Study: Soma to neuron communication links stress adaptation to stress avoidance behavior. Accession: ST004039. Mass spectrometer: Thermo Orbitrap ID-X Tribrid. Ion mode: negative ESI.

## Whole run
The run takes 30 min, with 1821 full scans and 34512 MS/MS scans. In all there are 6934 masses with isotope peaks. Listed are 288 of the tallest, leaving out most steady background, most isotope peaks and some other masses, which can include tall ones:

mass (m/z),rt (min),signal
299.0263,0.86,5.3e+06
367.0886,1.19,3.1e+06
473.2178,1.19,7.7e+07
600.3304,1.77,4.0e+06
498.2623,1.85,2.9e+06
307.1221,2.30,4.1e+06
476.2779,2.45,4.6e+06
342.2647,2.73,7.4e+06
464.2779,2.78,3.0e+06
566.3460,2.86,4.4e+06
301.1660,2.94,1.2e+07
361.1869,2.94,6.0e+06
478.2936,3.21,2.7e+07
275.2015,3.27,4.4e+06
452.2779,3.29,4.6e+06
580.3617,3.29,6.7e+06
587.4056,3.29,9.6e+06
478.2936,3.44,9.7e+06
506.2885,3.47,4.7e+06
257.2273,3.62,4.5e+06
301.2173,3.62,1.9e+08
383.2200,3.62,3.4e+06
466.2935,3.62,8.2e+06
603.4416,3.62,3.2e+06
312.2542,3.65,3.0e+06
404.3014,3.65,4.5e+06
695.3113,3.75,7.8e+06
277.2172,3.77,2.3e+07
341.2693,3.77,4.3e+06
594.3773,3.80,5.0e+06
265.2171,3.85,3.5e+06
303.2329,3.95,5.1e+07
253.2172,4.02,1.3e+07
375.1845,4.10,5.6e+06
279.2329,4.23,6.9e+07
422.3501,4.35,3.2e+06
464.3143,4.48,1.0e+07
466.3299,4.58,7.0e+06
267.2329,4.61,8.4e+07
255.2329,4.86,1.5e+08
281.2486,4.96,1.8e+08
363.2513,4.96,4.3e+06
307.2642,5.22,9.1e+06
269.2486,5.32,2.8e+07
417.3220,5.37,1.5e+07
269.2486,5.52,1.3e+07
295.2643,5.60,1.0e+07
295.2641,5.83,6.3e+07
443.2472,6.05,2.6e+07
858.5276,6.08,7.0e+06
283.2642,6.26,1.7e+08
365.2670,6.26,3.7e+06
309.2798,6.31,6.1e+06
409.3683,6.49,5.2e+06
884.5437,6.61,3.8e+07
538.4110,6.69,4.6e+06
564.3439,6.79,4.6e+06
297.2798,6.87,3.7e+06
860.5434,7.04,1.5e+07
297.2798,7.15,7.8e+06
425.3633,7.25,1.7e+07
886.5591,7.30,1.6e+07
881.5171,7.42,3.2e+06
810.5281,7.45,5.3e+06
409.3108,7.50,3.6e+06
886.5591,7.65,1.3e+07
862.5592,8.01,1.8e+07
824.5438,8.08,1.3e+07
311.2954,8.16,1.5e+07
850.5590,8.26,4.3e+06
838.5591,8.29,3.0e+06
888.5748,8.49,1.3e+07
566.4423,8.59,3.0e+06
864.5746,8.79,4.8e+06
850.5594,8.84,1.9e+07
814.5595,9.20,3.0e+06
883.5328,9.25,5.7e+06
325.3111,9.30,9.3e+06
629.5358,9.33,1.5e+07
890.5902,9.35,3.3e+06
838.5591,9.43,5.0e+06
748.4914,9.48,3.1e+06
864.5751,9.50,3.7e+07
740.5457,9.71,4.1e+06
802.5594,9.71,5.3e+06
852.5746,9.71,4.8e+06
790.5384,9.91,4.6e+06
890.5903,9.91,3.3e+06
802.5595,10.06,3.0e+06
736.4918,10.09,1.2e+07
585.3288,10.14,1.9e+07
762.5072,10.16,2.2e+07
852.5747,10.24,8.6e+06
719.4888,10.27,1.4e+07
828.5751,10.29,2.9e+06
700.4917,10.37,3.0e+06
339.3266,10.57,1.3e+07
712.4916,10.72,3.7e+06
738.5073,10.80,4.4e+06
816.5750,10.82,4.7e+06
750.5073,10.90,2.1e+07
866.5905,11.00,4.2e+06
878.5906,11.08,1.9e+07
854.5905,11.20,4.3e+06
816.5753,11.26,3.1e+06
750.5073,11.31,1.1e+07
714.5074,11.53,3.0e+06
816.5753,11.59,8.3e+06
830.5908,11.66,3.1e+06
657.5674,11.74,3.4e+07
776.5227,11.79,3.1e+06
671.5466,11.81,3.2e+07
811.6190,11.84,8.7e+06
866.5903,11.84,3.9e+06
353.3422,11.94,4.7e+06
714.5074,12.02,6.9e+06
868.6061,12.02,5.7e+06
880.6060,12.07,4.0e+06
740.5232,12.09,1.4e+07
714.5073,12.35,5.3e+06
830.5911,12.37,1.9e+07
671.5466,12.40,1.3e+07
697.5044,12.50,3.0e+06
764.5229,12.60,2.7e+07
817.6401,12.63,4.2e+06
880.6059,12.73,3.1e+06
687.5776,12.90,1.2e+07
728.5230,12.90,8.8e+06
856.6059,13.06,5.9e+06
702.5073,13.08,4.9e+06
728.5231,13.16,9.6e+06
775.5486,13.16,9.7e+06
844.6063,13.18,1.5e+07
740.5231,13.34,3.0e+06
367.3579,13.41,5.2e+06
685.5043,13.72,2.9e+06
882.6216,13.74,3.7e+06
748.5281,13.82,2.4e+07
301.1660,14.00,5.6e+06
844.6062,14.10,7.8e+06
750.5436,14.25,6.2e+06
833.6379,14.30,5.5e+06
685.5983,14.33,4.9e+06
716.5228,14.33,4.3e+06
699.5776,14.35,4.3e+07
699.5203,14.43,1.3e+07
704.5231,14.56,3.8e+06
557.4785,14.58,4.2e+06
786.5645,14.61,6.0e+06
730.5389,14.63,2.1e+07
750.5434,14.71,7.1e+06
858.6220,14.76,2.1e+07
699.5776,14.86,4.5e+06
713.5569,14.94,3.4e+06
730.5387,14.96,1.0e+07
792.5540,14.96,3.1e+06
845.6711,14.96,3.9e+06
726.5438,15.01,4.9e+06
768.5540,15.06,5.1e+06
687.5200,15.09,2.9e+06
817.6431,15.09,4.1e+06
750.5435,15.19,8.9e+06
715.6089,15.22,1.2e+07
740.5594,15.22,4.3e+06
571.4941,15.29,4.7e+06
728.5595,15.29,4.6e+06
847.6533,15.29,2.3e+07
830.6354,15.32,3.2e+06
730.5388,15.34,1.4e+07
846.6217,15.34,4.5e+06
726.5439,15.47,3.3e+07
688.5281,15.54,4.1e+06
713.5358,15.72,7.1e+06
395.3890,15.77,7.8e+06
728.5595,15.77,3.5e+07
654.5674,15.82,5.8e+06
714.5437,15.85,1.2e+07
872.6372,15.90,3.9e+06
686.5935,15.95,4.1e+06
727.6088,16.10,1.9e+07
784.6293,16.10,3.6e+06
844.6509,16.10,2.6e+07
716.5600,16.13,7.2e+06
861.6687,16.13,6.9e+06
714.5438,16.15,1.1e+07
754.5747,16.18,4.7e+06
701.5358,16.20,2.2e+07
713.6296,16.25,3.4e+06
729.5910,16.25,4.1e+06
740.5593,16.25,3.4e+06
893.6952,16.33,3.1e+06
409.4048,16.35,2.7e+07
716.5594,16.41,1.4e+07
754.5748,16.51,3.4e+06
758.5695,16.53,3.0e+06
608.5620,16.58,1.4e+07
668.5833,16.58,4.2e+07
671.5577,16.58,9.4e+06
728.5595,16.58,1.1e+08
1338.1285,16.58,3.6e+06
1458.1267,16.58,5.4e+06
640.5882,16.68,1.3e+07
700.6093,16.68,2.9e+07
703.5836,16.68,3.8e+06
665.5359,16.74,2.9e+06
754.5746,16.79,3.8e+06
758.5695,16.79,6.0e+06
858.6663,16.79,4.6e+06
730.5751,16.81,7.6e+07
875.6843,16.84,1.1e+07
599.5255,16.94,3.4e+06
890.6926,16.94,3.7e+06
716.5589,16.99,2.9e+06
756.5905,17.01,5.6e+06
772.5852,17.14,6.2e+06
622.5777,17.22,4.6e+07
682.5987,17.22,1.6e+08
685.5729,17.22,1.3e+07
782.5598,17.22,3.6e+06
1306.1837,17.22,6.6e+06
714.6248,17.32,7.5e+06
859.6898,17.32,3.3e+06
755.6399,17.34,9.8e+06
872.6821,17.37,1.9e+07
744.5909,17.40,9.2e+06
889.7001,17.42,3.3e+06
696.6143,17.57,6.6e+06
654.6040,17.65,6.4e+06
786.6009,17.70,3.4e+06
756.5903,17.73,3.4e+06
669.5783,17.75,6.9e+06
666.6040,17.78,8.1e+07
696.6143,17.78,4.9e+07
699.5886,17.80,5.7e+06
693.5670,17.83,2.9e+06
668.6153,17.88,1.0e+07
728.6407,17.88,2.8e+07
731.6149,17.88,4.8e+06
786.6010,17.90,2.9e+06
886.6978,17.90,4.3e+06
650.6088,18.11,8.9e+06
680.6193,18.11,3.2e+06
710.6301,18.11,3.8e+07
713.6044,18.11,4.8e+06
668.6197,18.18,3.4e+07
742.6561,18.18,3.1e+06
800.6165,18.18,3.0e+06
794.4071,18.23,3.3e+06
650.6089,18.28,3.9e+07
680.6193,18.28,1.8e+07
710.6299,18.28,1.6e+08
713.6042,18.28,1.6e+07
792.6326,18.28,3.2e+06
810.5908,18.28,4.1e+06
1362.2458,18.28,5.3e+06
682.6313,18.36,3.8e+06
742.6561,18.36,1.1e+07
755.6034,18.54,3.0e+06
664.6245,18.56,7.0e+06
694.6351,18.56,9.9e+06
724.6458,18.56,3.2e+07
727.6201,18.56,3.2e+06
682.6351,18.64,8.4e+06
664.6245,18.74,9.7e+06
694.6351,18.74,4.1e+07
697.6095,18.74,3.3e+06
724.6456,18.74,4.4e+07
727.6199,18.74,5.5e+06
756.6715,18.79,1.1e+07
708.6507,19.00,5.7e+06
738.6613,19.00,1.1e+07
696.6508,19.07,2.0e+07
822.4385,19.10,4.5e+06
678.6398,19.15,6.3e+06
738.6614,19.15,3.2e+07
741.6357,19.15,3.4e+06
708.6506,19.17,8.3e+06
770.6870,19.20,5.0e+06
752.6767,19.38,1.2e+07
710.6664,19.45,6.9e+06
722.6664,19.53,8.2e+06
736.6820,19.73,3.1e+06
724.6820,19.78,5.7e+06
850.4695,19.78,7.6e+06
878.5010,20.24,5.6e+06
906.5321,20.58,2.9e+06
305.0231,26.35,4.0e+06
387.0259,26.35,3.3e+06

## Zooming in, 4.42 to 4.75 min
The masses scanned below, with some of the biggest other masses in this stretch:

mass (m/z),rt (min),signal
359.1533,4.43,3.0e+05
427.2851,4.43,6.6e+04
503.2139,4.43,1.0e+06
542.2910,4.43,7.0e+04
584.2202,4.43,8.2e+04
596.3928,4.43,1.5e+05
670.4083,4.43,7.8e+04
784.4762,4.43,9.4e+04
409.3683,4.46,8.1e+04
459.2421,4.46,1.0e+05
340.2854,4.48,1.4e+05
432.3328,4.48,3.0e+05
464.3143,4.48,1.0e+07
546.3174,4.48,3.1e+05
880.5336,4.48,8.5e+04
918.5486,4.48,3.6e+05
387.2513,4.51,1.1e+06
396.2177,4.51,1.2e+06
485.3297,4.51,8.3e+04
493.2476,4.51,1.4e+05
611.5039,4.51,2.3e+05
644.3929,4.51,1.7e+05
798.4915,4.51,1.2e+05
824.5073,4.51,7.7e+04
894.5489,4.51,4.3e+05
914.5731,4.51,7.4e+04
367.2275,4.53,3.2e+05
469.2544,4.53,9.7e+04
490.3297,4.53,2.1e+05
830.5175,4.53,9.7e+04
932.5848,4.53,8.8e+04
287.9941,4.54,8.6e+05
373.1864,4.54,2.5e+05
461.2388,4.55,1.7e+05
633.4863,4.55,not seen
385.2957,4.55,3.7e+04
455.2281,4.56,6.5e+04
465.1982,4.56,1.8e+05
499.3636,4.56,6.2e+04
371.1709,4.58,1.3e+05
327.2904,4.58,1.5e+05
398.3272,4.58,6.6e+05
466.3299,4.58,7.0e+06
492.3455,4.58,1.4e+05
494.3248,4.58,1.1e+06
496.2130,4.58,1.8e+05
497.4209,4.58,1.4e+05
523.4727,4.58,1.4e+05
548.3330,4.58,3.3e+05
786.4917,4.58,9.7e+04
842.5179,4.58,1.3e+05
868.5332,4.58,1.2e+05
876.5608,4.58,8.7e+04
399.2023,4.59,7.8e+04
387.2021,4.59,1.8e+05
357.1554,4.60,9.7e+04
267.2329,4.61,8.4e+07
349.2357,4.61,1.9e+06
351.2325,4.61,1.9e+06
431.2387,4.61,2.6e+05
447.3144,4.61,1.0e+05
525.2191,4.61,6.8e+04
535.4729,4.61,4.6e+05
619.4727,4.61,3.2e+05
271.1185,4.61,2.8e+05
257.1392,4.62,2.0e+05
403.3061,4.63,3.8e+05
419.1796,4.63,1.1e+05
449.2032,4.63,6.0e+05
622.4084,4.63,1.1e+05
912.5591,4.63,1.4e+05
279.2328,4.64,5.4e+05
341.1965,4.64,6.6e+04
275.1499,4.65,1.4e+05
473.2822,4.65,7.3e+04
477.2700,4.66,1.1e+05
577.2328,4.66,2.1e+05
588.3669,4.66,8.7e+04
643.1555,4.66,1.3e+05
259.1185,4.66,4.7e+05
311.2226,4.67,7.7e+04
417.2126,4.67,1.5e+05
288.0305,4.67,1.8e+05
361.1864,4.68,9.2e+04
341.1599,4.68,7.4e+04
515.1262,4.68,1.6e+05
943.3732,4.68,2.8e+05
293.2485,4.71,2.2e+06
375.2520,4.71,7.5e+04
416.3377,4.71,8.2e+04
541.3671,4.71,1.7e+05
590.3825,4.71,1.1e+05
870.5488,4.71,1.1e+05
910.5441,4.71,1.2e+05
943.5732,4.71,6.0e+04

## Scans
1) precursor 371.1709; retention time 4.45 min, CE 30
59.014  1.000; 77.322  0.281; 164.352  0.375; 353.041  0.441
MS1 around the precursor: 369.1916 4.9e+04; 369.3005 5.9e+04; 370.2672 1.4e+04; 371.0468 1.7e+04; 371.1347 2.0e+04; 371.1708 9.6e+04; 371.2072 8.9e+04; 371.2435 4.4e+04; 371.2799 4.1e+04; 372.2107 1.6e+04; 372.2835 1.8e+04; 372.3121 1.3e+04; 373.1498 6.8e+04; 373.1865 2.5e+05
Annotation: Ion formula probably C18H27O8-. The spectrum may be mixed.

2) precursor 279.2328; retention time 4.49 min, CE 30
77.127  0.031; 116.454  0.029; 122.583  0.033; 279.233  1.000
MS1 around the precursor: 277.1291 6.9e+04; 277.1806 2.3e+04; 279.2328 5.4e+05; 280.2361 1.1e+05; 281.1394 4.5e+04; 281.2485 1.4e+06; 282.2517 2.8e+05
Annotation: Composition C18H31O2-; not identified further. A better scan would help confirm this.

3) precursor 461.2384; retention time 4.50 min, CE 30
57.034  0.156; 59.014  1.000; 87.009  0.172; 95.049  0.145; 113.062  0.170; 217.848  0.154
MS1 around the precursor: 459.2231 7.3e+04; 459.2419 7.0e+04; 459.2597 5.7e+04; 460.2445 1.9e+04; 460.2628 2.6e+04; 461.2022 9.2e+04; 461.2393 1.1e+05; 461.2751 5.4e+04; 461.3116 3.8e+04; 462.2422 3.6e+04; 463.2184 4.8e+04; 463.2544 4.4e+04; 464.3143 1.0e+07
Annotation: Ion formula probably C22H37O10-. The spectrum may be mixed.

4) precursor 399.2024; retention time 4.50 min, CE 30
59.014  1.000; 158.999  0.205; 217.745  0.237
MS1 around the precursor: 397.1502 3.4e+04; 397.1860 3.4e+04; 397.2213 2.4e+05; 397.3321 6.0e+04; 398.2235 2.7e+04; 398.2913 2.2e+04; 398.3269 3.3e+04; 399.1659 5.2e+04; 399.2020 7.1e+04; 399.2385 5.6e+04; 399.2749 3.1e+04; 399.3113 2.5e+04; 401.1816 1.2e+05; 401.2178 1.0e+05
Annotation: Ion formula probably C20H31O8-. The spectrum may be mixed.

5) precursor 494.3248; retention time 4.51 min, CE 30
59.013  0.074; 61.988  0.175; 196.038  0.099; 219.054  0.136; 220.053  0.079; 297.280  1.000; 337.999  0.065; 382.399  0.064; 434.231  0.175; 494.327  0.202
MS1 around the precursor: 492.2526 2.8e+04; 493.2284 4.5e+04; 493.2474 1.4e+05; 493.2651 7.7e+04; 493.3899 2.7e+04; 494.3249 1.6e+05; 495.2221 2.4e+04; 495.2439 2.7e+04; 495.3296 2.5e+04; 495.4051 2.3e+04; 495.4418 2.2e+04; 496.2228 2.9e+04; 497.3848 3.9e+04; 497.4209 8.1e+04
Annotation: [M-H]- of LPE 19:0, C24H50NO7P (rule-based lipid annotation). Branching and the place of the chain on the backbone are not determined.

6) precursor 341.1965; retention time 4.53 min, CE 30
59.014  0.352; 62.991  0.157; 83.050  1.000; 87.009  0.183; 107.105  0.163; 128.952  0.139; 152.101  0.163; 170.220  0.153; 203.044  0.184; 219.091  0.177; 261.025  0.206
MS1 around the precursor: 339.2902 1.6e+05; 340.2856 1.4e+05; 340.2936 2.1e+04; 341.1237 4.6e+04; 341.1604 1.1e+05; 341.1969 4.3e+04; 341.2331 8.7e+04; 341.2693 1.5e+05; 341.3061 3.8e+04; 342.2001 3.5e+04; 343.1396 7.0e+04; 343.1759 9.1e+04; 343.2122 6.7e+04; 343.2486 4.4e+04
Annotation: Unknown. The spectrum may be mixed.

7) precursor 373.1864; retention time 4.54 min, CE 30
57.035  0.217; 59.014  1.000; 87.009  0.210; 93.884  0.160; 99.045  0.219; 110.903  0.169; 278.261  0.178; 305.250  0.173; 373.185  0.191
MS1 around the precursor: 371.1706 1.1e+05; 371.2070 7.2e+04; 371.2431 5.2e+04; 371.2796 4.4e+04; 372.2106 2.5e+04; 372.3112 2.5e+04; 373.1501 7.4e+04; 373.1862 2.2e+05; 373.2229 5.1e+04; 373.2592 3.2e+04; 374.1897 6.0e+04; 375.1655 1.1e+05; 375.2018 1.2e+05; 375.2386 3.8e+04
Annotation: Peaks explained: 99.045 C5H7O2-, 87.009 C3H3O3-, 59.014 C2H3O2-, 57.035 C3H5O-. Composition C18H29O8-; not identified further.

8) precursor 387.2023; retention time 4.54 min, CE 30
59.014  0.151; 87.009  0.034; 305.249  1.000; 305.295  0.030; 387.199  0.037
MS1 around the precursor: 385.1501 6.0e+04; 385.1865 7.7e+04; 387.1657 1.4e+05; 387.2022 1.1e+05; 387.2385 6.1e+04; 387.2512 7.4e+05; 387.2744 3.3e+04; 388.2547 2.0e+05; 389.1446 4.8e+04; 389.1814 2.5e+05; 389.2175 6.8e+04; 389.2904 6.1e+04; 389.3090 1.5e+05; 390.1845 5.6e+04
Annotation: Ion formula probably C19H31O8-. A better scan would help confirm this. Much of the strong signal is not assigned to this ion. The spectrum may be mixed.

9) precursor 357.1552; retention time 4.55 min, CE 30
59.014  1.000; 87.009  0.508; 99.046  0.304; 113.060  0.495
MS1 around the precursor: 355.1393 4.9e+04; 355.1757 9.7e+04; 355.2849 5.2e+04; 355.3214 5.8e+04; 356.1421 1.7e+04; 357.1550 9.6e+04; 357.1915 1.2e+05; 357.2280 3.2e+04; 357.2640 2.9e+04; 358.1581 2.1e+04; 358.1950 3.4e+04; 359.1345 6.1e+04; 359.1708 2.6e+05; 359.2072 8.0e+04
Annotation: Assigned product ions: 113.060 C6H9O2-, 87.009 C3H3O3-, 59.014 C2H3O2-. Ion formula probably C17H25O8-. The spectrum may be mixed.

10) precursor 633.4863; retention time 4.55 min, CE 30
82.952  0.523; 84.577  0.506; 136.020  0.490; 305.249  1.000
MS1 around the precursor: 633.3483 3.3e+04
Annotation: Ion formula probably C40H66NaO4-. This ion alone may not settle the call. Much of the strong signal is not assigned to this ion.

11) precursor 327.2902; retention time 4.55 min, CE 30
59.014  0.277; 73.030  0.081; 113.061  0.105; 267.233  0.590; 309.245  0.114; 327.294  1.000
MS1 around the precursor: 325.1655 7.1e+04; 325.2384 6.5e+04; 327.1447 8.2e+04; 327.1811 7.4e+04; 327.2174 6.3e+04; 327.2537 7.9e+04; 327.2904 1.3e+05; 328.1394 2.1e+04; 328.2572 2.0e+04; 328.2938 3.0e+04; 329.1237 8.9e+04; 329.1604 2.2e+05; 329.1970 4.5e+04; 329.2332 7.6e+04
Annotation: Tentative formulas, best first: C20H39O3- 0.92. Top candidate: [M-H]- of C20H40O3. The spectrum may be mixed.

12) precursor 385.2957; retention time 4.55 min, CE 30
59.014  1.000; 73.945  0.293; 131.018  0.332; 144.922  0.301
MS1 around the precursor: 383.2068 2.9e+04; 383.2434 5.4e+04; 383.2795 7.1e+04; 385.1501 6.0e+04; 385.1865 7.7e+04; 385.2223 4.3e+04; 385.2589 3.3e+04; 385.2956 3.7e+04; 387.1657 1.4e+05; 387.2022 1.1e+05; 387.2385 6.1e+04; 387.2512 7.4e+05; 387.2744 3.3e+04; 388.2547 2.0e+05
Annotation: Ion formula probably C22H41O5-. The spectrum may be mixed.

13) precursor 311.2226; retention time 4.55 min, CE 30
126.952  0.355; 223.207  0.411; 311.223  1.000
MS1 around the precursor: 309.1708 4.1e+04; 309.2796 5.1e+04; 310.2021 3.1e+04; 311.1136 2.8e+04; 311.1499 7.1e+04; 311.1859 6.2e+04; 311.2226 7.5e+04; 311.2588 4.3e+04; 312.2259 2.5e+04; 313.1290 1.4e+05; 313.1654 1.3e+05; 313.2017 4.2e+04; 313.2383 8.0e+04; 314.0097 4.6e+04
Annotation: Ion formula probably C18H31O4-. A better scan would help confirm this. The spectrum may be mixed.

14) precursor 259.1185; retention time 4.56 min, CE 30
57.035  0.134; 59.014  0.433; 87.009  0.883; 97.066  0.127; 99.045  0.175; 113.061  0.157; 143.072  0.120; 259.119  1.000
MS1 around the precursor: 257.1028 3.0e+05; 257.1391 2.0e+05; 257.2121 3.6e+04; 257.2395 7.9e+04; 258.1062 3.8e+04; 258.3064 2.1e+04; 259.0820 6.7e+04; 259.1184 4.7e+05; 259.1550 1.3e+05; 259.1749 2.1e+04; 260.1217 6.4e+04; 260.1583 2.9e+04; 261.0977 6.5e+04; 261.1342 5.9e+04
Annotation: Peaks explained: 99.045 C5H7O2-, 87.009 C3H3O3-, 59.014 C2H3O2-. Composition C12H19O6-; not identified further.

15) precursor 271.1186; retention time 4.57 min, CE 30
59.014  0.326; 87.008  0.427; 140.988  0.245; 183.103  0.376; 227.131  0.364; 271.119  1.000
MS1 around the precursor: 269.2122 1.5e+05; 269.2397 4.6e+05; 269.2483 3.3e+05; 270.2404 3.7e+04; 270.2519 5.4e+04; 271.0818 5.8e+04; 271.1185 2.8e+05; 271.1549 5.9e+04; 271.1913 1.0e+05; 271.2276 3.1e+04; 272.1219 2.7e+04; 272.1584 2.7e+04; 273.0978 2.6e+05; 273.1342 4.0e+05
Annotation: Assigned product ions: 183.103 C10H15O3-, 87.008 C3H3O3-. Composition C13H19O6-; not identified further.

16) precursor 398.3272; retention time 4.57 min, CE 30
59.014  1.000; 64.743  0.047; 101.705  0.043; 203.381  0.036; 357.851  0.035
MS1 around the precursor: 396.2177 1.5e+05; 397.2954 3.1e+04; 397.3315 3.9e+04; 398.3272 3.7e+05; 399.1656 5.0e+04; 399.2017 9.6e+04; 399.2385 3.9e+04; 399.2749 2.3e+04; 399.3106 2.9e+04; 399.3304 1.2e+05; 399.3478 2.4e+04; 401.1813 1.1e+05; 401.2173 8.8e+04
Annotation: Ion formula probably C23H44NO4-. A better scan would help confirm this.

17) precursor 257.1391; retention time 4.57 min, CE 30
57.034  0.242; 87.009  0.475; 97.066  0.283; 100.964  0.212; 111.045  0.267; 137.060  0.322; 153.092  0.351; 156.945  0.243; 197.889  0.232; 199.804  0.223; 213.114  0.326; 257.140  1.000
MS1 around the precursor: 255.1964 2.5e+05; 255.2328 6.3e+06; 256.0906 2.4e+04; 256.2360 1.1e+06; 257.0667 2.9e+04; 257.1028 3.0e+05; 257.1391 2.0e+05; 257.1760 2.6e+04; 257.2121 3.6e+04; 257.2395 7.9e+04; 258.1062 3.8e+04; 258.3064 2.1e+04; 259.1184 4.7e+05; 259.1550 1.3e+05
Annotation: Fragments: 213.114 C11H17O4-, 153.092 C9H13O2-, 137.060 C8H9O2-, 87.009 C3H3O3-. Composition C13H21O5-; not identified further.

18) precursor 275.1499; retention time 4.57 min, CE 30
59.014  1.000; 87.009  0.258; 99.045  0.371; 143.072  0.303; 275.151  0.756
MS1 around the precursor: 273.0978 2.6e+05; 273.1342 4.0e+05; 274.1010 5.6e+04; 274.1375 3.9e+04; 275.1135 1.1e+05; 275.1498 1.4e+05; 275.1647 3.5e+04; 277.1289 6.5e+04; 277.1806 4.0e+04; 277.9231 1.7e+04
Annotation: Peaks explained: 99.045 C5H7O2-, 59.014 C2H3O2-. Composition C13H23O6-; not identified further.

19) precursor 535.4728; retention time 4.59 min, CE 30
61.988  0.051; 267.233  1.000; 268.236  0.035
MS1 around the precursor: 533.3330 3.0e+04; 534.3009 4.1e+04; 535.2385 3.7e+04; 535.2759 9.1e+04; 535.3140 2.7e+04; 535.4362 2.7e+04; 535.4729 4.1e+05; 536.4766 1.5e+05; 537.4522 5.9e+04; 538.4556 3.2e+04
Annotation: Composition C34H63O4-; not identified further. Class: Fatty Acyls.

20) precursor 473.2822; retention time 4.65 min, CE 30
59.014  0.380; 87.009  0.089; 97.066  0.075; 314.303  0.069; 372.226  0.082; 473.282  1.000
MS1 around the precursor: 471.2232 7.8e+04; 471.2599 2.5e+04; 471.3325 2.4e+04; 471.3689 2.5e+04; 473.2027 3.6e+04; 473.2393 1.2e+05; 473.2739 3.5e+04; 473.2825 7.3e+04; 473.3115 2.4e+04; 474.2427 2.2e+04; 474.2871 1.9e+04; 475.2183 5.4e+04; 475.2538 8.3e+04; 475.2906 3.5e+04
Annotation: Not annotated. The spectrum may be mixed.

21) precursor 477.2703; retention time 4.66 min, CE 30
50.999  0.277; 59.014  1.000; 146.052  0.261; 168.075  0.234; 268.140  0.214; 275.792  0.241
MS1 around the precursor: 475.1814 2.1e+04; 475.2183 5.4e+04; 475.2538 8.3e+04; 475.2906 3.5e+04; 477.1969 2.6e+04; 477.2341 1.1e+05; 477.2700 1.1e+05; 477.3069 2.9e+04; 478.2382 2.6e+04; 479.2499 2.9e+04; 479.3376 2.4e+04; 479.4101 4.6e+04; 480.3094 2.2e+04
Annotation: Ion formula probably C23H41O10-. This ion alone may not settle the call. The spectrum may be mixed.

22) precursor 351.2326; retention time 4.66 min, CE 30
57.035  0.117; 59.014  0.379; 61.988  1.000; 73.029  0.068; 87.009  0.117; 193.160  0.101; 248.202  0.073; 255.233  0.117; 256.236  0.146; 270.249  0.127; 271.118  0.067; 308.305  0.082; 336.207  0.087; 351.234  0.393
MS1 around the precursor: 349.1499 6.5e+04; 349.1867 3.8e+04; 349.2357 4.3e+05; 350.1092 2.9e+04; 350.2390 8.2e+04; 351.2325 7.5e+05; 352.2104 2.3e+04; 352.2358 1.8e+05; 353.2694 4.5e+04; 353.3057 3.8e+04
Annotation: No annotation.

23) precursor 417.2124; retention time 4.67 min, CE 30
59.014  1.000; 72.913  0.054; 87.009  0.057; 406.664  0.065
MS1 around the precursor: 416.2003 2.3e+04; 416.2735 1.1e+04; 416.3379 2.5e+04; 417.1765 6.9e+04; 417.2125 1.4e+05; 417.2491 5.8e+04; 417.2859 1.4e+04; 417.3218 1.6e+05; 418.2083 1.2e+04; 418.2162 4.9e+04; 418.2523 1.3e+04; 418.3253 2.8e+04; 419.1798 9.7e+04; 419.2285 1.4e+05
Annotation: Assigned product ions: 87.009 C3H3O3-, 59.014 C2H3O2-. Ion formula probably C20H33O9-. The spectrum may be mixed.

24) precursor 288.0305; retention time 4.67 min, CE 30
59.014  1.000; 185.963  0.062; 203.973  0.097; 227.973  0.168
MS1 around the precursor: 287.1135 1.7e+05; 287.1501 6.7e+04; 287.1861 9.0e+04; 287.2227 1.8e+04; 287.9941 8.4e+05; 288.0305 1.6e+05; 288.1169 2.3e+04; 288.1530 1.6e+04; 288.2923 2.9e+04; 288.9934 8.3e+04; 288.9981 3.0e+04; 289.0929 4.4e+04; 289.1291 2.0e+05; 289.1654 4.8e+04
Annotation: Tentative formulas, best first: C11H12Cl2N3O2- 0.50. The spectrum may be mixed.

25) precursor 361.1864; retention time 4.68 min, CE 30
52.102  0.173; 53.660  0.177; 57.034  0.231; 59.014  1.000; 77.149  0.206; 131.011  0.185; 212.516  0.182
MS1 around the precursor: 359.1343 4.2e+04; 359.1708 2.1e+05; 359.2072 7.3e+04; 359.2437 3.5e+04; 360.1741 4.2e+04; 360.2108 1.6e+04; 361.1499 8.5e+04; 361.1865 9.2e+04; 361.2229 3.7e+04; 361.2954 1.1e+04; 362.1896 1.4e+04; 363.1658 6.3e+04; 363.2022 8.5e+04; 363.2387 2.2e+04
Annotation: Assigned ions: 59.014 C2H3O2-, 57.034 C3H5O-. Composition C17H29O8-; not identified further. The spectrum may be mixed.

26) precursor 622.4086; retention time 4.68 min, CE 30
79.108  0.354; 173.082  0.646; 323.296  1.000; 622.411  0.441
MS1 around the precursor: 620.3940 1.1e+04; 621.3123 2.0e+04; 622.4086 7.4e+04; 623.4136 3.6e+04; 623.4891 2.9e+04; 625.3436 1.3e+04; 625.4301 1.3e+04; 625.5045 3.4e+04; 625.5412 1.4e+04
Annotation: Ion formula probably C31H61NO9P-. A better scan would help confirm this.

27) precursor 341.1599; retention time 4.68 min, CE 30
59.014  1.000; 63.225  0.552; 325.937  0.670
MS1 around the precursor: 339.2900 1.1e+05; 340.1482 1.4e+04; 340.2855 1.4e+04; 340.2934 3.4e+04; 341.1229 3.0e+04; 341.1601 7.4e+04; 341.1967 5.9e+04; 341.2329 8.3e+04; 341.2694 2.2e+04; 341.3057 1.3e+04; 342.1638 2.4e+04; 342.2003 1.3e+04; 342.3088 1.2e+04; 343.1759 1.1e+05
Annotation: Composition C17H25O7-; not identified further. A better scan would help confirm this. The spectrum may be mixed.

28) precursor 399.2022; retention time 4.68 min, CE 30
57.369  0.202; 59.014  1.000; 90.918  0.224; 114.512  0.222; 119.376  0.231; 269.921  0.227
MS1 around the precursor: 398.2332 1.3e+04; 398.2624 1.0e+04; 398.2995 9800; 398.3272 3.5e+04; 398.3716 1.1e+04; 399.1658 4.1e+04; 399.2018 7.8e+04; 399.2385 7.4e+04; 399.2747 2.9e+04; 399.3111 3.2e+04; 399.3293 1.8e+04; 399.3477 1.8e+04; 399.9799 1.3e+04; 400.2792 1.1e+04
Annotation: Ion formula probably C20H31O8-. Much of the strong signal is not assigned to this ion. The spectrum may be mixed.

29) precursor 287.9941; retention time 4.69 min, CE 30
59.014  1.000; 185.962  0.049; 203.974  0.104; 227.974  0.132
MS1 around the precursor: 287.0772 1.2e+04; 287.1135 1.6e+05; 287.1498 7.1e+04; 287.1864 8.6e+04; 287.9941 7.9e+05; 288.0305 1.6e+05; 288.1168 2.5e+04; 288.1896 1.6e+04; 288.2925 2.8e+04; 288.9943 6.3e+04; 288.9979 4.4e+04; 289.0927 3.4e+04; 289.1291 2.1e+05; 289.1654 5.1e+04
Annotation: Precursor loses C2H4O2 to 227.974. Tentative formulas, best first: C6H11NO8PS- 0.26.

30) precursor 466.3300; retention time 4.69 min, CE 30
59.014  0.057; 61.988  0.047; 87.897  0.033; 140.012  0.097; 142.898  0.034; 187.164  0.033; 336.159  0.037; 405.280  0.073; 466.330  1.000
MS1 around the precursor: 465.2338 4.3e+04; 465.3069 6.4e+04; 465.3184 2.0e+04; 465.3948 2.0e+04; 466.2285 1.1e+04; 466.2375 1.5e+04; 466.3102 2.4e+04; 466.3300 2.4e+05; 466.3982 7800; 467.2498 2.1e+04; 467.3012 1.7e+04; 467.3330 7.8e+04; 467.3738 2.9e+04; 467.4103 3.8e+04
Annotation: Assigned product ions: 140.012 C2H7NO4P-, 59.014 C2H3O2-. Ion formula probably C23H49NO6P-.

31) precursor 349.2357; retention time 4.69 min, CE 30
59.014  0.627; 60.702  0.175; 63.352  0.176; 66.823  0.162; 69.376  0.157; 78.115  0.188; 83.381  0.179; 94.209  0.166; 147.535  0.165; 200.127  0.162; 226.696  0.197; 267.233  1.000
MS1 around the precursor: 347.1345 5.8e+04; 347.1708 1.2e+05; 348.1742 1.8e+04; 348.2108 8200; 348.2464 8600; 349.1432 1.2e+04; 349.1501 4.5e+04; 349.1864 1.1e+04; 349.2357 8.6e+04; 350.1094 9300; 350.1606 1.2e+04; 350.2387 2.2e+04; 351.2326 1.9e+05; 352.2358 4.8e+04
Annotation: Composition C19H34NaO4-; not identified further. This ion alone may not settle the call. Much of the strong signal is not assigned to this ion.

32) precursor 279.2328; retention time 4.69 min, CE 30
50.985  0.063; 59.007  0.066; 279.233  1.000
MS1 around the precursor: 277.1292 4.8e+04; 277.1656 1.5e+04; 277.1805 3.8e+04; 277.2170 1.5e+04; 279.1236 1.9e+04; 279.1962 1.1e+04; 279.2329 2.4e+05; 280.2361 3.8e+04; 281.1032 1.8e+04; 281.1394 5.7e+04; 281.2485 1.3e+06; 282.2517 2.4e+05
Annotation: Ion formula probably C18H31O2-. A better scan would help confirm this.

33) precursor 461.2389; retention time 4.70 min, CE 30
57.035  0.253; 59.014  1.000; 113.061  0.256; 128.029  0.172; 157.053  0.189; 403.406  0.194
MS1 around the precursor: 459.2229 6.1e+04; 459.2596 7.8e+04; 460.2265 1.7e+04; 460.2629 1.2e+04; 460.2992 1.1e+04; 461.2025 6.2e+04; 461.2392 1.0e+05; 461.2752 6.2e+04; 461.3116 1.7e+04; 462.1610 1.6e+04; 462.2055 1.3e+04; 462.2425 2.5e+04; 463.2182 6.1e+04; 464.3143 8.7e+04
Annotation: Composition C22H37O10-; not identified further. A better scan would help confirm this. The spectrum may be mixed.

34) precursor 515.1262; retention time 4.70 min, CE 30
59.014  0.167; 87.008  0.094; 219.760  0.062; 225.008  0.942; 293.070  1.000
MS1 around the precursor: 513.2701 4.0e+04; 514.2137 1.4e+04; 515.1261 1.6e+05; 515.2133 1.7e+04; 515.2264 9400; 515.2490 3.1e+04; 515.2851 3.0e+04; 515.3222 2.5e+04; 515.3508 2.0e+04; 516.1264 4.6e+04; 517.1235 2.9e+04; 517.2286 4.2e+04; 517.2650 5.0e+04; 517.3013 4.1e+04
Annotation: Tentative formulas, best first: C19H31O12S2- 0.08.

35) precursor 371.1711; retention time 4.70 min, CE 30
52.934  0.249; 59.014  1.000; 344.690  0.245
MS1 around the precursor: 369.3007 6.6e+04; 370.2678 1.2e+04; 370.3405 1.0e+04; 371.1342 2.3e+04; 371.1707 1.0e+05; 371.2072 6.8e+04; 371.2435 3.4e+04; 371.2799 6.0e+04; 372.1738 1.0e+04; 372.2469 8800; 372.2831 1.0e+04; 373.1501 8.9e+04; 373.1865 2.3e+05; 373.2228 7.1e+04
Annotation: Composition C18H27O8-; not identified further. A better scan would help confirm this. The spectrum may be mixed.

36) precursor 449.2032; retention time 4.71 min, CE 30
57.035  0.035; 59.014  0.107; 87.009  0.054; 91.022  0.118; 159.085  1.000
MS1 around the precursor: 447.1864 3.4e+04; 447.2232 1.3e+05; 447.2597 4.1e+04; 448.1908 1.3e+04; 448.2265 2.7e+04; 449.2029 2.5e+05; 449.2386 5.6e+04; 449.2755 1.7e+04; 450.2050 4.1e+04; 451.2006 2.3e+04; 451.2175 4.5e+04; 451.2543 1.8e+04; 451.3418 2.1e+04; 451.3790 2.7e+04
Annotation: Tentative formulas, best first: C21H37O6S2- 0.16.

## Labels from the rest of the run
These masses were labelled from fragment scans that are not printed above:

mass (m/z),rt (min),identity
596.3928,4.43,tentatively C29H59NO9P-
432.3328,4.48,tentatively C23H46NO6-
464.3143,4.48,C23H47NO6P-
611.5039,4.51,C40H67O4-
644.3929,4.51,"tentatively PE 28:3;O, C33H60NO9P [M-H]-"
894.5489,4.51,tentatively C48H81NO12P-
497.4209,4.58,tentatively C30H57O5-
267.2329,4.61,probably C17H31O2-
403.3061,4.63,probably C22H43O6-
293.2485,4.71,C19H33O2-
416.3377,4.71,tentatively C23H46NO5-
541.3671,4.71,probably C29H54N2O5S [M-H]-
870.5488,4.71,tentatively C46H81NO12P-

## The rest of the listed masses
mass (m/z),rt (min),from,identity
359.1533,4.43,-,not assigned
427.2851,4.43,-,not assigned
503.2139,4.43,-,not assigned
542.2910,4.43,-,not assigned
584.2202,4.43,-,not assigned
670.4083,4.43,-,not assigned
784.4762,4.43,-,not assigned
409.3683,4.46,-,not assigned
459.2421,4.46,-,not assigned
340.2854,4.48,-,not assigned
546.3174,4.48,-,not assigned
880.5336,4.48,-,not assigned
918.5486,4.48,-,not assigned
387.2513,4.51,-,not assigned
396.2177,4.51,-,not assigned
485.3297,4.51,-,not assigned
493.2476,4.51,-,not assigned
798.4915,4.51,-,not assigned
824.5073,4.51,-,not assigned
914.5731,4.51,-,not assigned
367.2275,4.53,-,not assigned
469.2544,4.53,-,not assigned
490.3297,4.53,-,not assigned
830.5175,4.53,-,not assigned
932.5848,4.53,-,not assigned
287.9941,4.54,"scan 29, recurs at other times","not assigned (perhaps background, or a peak's tail)"
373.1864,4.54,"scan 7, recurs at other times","C18H29O8- (perhaps background, or a peak's tail)"
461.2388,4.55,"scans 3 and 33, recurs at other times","tentatively C22H37O10- (the spectrum may be mixed) (perhaps background, or a peak's tail)"
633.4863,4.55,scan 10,"tentatively C40H66NaO4- (the spectrum may be mixed) (not in the survey scan, so doubtful)"
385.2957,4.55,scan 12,tentatively C22H41O5- (the spectrum may be mixed)
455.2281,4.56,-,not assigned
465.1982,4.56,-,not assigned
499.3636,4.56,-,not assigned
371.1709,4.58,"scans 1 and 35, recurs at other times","tentatively C18H27O8- (the spectrum may be mixed) (perhaps background, or a peak's tail)"
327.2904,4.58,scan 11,not assigned
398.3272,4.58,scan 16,tentatively C23H44NO4-
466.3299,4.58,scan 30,tentatively C23H49NO6P-
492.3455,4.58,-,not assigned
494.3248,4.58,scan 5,"LPE 19:0, C24H50NO7P [M-H]-"
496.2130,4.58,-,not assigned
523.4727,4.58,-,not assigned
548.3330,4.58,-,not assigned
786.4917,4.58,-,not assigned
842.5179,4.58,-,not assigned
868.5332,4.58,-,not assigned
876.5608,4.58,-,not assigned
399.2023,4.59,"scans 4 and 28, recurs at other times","tentatively C20H31O8- (the spectrum may be mixed) (perhaps background, or a peak's tail)"
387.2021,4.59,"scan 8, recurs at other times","tentatively C19H31O8- (the spectrum may be mixed) (perhaps background, or a peak's tail)"
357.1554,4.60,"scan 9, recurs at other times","tentatively C17H25O8- (the spectrum may be mixed) (perhaps background, or a peak's tail)"
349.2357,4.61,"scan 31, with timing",probably [M-H+CH3COONa]- of the molecule that gives 267.2329 (C17H32O2)
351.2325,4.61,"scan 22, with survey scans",probably an isotope peak of 349.2357
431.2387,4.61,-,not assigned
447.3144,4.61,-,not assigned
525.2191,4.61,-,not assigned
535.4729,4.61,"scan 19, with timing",probably [2M-H]- of the molecule that gives 267.2329 (C17H32O2)
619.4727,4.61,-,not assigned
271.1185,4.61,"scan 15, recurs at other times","C13H19O6- (perhaps background, or a peak's tail)"
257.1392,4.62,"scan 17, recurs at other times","C13H21O5- (perhaps background, or a peak's tail)"
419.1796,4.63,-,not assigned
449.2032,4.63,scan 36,not assigned
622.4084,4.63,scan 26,tentatively C31H61NO9P-
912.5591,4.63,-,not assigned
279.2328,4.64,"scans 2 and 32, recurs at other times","probably C18H31O2- (perhaps background, or a peak's tail)"
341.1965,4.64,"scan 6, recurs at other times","not assigned (perhaps background, or a peak's tail)"
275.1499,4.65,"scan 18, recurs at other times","C13H23O6- (perhaps background, or a peak's tail)"
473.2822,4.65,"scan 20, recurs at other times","not assigned (perhaps background, or a peak's tail)"
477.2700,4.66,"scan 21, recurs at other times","tentatively C23H41O10- (the spectrum may be mixed) (perhaps background, or a peak's tail)"
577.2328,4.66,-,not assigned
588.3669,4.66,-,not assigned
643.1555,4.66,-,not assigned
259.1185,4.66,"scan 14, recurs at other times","C12H19O6- (perhaps background, or a peak's tail)"
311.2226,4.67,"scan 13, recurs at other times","tentatively C18H31O4- (the spectrum may be mixed) (perhaps background, or a peak's tail)"
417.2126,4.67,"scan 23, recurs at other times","tentatively C20H33O9- (the spectrum may be mixed) (perhaps background, or a peak's tail)"
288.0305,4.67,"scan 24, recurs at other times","not assigned (perhaps background, or a peak's tail)"
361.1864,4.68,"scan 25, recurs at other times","C17H29O8- (the spectrum may be mixed) (perhaps background, or a peak's tail)"
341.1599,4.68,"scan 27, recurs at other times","probably C17H25O7- (the spectrum may be mixed) (perhaps background, or a peak's tail)"
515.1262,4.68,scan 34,not assigned
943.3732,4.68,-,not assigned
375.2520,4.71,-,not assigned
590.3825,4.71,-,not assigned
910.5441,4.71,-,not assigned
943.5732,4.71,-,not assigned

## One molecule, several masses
- At 4.61 min, 3 masses probably come from one molecule, C17H32O2: 267.2329 [M-H]-, 349.2357 [M-H+CH3COONa]- and 535.4729 [2M-H]-.